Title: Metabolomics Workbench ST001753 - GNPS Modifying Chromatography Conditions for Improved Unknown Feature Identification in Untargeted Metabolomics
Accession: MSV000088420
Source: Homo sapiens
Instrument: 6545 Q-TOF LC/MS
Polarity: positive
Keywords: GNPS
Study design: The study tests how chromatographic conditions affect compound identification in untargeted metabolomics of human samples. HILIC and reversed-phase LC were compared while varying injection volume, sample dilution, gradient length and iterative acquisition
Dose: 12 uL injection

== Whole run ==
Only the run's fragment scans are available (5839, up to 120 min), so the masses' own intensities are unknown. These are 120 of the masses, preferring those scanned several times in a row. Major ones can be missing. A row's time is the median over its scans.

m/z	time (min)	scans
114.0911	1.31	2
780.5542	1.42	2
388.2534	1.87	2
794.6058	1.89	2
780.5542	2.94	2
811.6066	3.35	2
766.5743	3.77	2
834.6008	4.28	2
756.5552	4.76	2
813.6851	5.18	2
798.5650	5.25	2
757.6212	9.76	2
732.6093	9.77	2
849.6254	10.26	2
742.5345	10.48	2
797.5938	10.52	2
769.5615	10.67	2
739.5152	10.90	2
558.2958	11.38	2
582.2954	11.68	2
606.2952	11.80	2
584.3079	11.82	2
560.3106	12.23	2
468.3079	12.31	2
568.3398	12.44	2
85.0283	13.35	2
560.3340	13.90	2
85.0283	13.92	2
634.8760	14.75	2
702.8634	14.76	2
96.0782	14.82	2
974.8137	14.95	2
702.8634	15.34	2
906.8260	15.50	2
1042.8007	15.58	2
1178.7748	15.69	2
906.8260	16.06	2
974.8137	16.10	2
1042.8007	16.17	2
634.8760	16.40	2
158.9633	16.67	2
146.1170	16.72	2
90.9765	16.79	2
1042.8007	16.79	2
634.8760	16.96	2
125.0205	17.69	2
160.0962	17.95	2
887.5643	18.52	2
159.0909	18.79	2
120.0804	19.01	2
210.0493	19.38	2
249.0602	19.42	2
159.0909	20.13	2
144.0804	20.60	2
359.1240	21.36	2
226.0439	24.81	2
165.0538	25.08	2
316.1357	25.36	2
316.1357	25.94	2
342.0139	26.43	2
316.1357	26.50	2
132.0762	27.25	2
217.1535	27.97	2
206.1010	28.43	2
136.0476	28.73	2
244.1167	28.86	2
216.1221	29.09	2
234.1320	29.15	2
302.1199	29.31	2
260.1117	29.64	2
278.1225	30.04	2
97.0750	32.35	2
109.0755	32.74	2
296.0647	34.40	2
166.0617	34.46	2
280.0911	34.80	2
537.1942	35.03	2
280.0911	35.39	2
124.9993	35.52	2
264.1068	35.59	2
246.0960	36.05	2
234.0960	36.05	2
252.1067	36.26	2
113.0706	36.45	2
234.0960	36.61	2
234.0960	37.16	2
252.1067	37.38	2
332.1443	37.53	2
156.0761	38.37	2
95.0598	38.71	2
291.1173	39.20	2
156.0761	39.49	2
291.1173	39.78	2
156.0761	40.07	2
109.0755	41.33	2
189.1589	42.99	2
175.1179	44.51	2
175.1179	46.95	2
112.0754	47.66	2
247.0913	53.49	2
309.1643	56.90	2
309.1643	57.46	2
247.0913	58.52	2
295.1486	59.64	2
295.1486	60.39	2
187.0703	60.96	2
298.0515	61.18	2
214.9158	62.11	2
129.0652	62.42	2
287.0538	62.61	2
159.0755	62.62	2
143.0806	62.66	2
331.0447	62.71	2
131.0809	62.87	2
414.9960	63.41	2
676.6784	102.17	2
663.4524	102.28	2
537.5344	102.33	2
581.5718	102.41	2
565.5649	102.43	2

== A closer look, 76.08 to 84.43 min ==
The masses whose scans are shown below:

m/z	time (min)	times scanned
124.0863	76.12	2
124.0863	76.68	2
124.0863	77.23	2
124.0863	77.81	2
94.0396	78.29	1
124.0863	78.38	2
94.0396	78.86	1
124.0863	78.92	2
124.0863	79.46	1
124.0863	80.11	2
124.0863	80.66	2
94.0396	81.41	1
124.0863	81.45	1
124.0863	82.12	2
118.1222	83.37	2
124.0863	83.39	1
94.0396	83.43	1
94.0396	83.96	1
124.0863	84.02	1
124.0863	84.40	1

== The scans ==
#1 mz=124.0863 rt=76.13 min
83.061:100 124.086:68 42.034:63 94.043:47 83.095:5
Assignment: Ion formula C6H10N3+; adduct and structure open. Likely class: Organonitrogen compounds.
Peaks:
- 124.086 = C6H10N3+ (precursor)
- 83.061 = C4H7N2+
- 42.034 = C2H4N+

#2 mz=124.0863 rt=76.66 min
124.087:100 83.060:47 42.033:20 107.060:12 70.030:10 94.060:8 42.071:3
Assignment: Ion formula C6H10N3+; adduct and structure open.
Peaks:
- 124.087 = C6H10N3+ (precursor)
- 107.060 = C6H7N2+
- 83.060 = C4H7N2+
- 42.033 = C2H4N+

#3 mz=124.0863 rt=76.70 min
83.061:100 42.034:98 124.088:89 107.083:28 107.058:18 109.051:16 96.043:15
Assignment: Ion formula C6H10N3+; adduct and structure open.
Peaks:
- 124.088 = C6H10N3+ (precursor)
- 83.061 = C4H7N2+
- 42.034 = C2H4N+

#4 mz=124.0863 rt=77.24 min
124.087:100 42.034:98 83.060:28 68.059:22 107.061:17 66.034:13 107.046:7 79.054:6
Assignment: Ion formula C6H10N3+; adduct and structure open.
Peaks:
- 124.087 = C6H10N3+ (precursor)
- 107.061 = C6H7N2+
- 83.060 = C4H7N2+
- 66.034 = C4H4N+
- 42.034 = C2H4N+

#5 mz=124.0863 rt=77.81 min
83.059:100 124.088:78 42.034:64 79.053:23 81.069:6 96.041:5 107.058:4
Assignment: Ion formula C6H10N3+; adduct and structure open.
Peaks:
- 124.088 = C6H10N3+ (precursor)
- 83.059 = C4H7N2+
- 42.034 = C2H4N+

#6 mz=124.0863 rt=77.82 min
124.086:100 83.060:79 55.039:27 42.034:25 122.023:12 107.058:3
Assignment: Ion formula C6H10N3+; adduct and structure open. Likely class: Organonitrogen compounds.
Peaks:
- 124.086 = C6H10N3+ (precursor)
- 83.060 = C4H7N2+
- 42.034 = C2H4N+

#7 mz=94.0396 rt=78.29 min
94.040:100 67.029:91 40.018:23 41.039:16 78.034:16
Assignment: C4H4N3+; most likely C4H3N3 as [M+H]+. No structure assigned.
Peaks:
- 94.040 = C4H4N3+ (precursor)
- 67.029 = C3H3N2+
- 40.018 = C2H2N+

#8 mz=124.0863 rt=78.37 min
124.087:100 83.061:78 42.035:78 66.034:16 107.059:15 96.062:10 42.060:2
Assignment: Ion formula C6H10N3+; adduct and structure open.
Peaks:
- 124.087 = C6H10N3+ (precursor)
- 107.059 = C6H7N2+
- 83.061 = C4H7N2+
- 66.034 = C4H4N+
- 42.035 = C2H4N+

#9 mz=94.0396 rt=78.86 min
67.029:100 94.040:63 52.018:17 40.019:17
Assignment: C4H4N3+; most likely C4H3N3 as [M+H]+. No structure assigned.
Peaks:
- 94.040 = C4H4N3+ (precursor)
- 67.029 = C3H3N2+
- 52.018 = C3H2N+
- 40.019 = C2H2N+
Structure candidates for C4H3N3 [M+H]+, most likely first:
- 1H-imidazole-5-carbonitrile, N#Cc1cnc[nH]1 0.08
- 2-(aminomethylidene)propanedinitrile, N#CC(C#N)=CN 0.07
- not listed 0.85

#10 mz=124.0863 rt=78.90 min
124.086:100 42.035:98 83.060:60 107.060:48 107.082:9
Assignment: Ion formula C6H10N3+; adduct and structure open.
Peaks:
- 124.086 = C6H10N3+ (precursor)
- 107.060 = C6H7N2+
- 83.060 = C4H7N2+
- 42.035 = C2H4N+

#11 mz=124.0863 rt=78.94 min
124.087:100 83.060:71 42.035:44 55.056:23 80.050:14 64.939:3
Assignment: Ion formula C6H10N3+; adduct and structure open.
Peaks:
- 124.087 = C6H10N3+ (precursor)
- 83.060 = C4H7N2+
- 80.050 = C5H6N+
- 42.035 = C2H4N+

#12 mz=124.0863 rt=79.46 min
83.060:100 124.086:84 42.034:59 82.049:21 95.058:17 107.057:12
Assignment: Ion formula C6H10N3+; adduct and structure open.
Peaks:
- 124.086 = C6H10N3+ (precursor)
- 83.060 = C4H7N2+
- 42.034 = C2H4N+

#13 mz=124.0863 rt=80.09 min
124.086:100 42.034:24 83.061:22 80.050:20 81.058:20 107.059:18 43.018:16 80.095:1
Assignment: Ion formula C6H10N3+; adduct and structure open.
Peaks:
- 124.086 = C6H10N3+ (precursor)
- 83.061 = C4H7N2+
- 80.050 = C5H6N+
- 42.034 = C2H4N+

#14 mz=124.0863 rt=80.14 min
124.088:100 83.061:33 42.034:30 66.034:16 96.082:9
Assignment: Ion formula C6H10N3+; adduct and structure open. Likely class: Organonitrogen compounds.
Peaks:
- 124.088 = C6H10N3+ (precursor)
- 83.061 = C4H7N2+
- 66.034 = C4H4N+
- 42.034 = C2H4N+

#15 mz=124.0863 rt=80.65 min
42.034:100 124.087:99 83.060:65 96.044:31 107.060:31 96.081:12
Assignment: Ion formula C6H10N3+; adduct and structure open.
Peaks:
- 124.087 = C6H10N3+ (precursor)
- 107.060 = C6H7N2+
- 83.060 = C4H7N2+
- 42.034 = C2H4N+

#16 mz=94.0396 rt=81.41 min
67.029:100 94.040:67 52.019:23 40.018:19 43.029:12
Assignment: C4H4N3+; most likely C4H3N3 as [M+H]+. No structure assigned.
Peaks:
- 94.040 = C4H4N3+ (precursor)
- 67.029 = C3H3N2+
- 52.019 = C3H2N+
- 40.018 = C2H2N+
Structure candidates for C4H3N3 [M+H]+, most likely first:
- 1H-imidazole-5-carbonitrile, N#Cc1cnc[nH]1 0.08
- 2-(aminomethylidene)propanedinitrile, N#CC(C#N)=CN 0.07
- not listed 0.85

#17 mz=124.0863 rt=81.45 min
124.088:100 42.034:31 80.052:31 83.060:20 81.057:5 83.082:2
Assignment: Ion formula C6H10N3+; adduct and structure open.
Peaks:
- 124.088 = C6H10N3+ (precursor)
- 83.060 = C4H7N2+
- 42.034 = C2H4N+

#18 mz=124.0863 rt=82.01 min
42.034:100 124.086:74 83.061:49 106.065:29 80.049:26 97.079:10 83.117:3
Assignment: Ion formula C6H10N3+; adduct and structure open.
Peaks:
- 124.086 = C6H10N3+ (precursor)
- 83.061 = C4H7N2+
- 80.049 = C5H6N+
- 42.034 = C2H4N+

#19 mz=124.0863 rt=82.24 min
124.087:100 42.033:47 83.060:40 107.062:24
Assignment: Ion formula C6H10N3+; adduct and structure open.
Peaks:
- 124.087 = C6H10N3+ (precursor)
- 83.060 = C4H7N2+
- 42.033 = C2H4N+

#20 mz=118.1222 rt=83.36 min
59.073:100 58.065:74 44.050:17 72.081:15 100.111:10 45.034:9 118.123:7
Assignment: Ion formula C6H16NO+; adduct and structure open.
Peaks:
- 118.123 = C6H16NO+ (precursor)
- 100.111 = C6H14N+
- 72.081 = C4H10N+
- 58.065 = C3H8N+
- 45.034 = C2H5O+
- 44.050 = C2H6N+

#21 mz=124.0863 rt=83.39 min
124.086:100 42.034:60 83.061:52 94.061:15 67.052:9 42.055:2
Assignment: Ion formula C6H10N3+; adduct and structure open.
Peaks:
- 124.086 = C6H10N3+ (precursor)
- 83.061 = C4H7N2+
- 42.034 = C2H4N+

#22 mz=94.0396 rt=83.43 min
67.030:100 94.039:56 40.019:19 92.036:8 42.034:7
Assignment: C4H4N3+; most likely C4H3N3 as [M+H]+. No structure assigned.
Peaks:
- 67.030 = C3H3N2+
- 40.019 = C2H2N+

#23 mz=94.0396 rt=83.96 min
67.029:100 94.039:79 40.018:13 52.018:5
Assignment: C4H4N3+; most likely C4H3N3 as [M+H]+. No structure assigned.
Peaks:
- 94.039 = C4H4N3+ (precursor)
- 67.029 = C3H3N2+
- 52.018 = C3H2N+
- 40.018 = C2H2N+
Structure candidates for C4H3N3 [M+H]+, most likely first:
- 1H-imidazole-5-carbonitrile, N#Cc1cnc[nH]1 0.08
- 2-(aminomethylidene)propanedinitrile, N#CC(C#N)=CN 0.07
- not listed 0.85

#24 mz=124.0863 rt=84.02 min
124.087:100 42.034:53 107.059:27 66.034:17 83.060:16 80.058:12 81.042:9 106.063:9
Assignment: Ion formula C6H10N3+; adduct and structure open.
Peaks:
- 124.087 = C6H10N3+ (precursor)
- 83.060 = C4H7N2+
- 66.034 = C4H4N+
- 42.034 = C2H4N+

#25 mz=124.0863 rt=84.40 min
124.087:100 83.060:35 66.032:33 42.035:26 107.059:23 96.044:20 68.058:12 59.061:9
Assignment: Ion formula C6H10N3+; adduct and structure open.
Peaks:
- 124.087 = C6H10N3+ (precursor)
- 107.059 = C6H7N2+
- 83.060 = C4H7N2+
- 59.061 = C2H7N2+
- 42.035 = C2H4N+

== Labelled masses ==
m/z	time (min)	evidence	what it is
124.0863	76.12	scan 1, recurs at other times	C6H10N3+ (perhaps background, or a peak's tail)
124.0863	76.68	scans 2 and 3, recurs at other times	C6H10N3+ (perhaps background, or a peak's tail)
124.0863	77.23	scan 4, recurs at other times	C6H10N3+ (perhaps background, or a peak's tail)
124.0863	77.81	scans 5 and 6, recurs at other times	C6H10N3+ (perhaps background, or a peak's tail)
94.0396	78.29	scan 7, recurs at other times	probably C4H3N3 [M+H]+ (perhaps background, or a peak's tail)
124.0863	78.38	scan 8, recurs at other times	C6H10N3+ (perhaps background, or a peak's tail)
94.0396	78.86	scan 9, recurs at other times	probably C4H3N3 [M+H]+ (perhaps background, or a peak's tail)
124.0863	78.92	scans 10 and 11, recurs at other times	C6H10N3+ (perhaps background, or a peak's tail)
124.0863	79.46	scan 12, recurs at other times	C6H10N3+ (perhaps background, or a peak's tail)
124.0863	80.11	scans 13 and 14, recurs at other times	C6H10N3+ (perhaps background, or a peak's tail)
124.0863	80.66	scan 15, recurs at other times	C6H10N3+ (perhaps background, or a peak's tail)
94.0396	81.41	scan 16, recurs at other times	probably C4H3N3 [M+H]+ (perhaps background, or a peak's tail)
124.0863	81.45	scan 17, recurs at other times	C6H10N3+ (perhaps background, or a peak's tail)
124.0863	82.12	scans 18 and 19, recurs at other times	C6H10N3+ (perhaps background, or a peak's tail)
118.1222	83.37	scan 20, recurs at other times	C6H16NO+ (perhaps background, or a peak's tail)
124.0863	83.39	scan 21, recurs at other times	C6H10N3+ (perhaps background, or a peak's tail)
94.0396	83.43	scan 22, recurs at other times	probably C4H3N3 [M+H]+ (perhaps background, or a peak's tail)
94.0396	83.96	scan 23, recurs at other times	probably C4H3N3 [M+H]+ (perhaps background, or a peak's tail)
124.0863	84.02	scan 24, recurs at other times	C6H10N3+ (perhaps background, or a peak's tail)
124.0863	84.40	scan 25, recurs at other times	C6H10N3+ (perhaps background, or a peak's tail)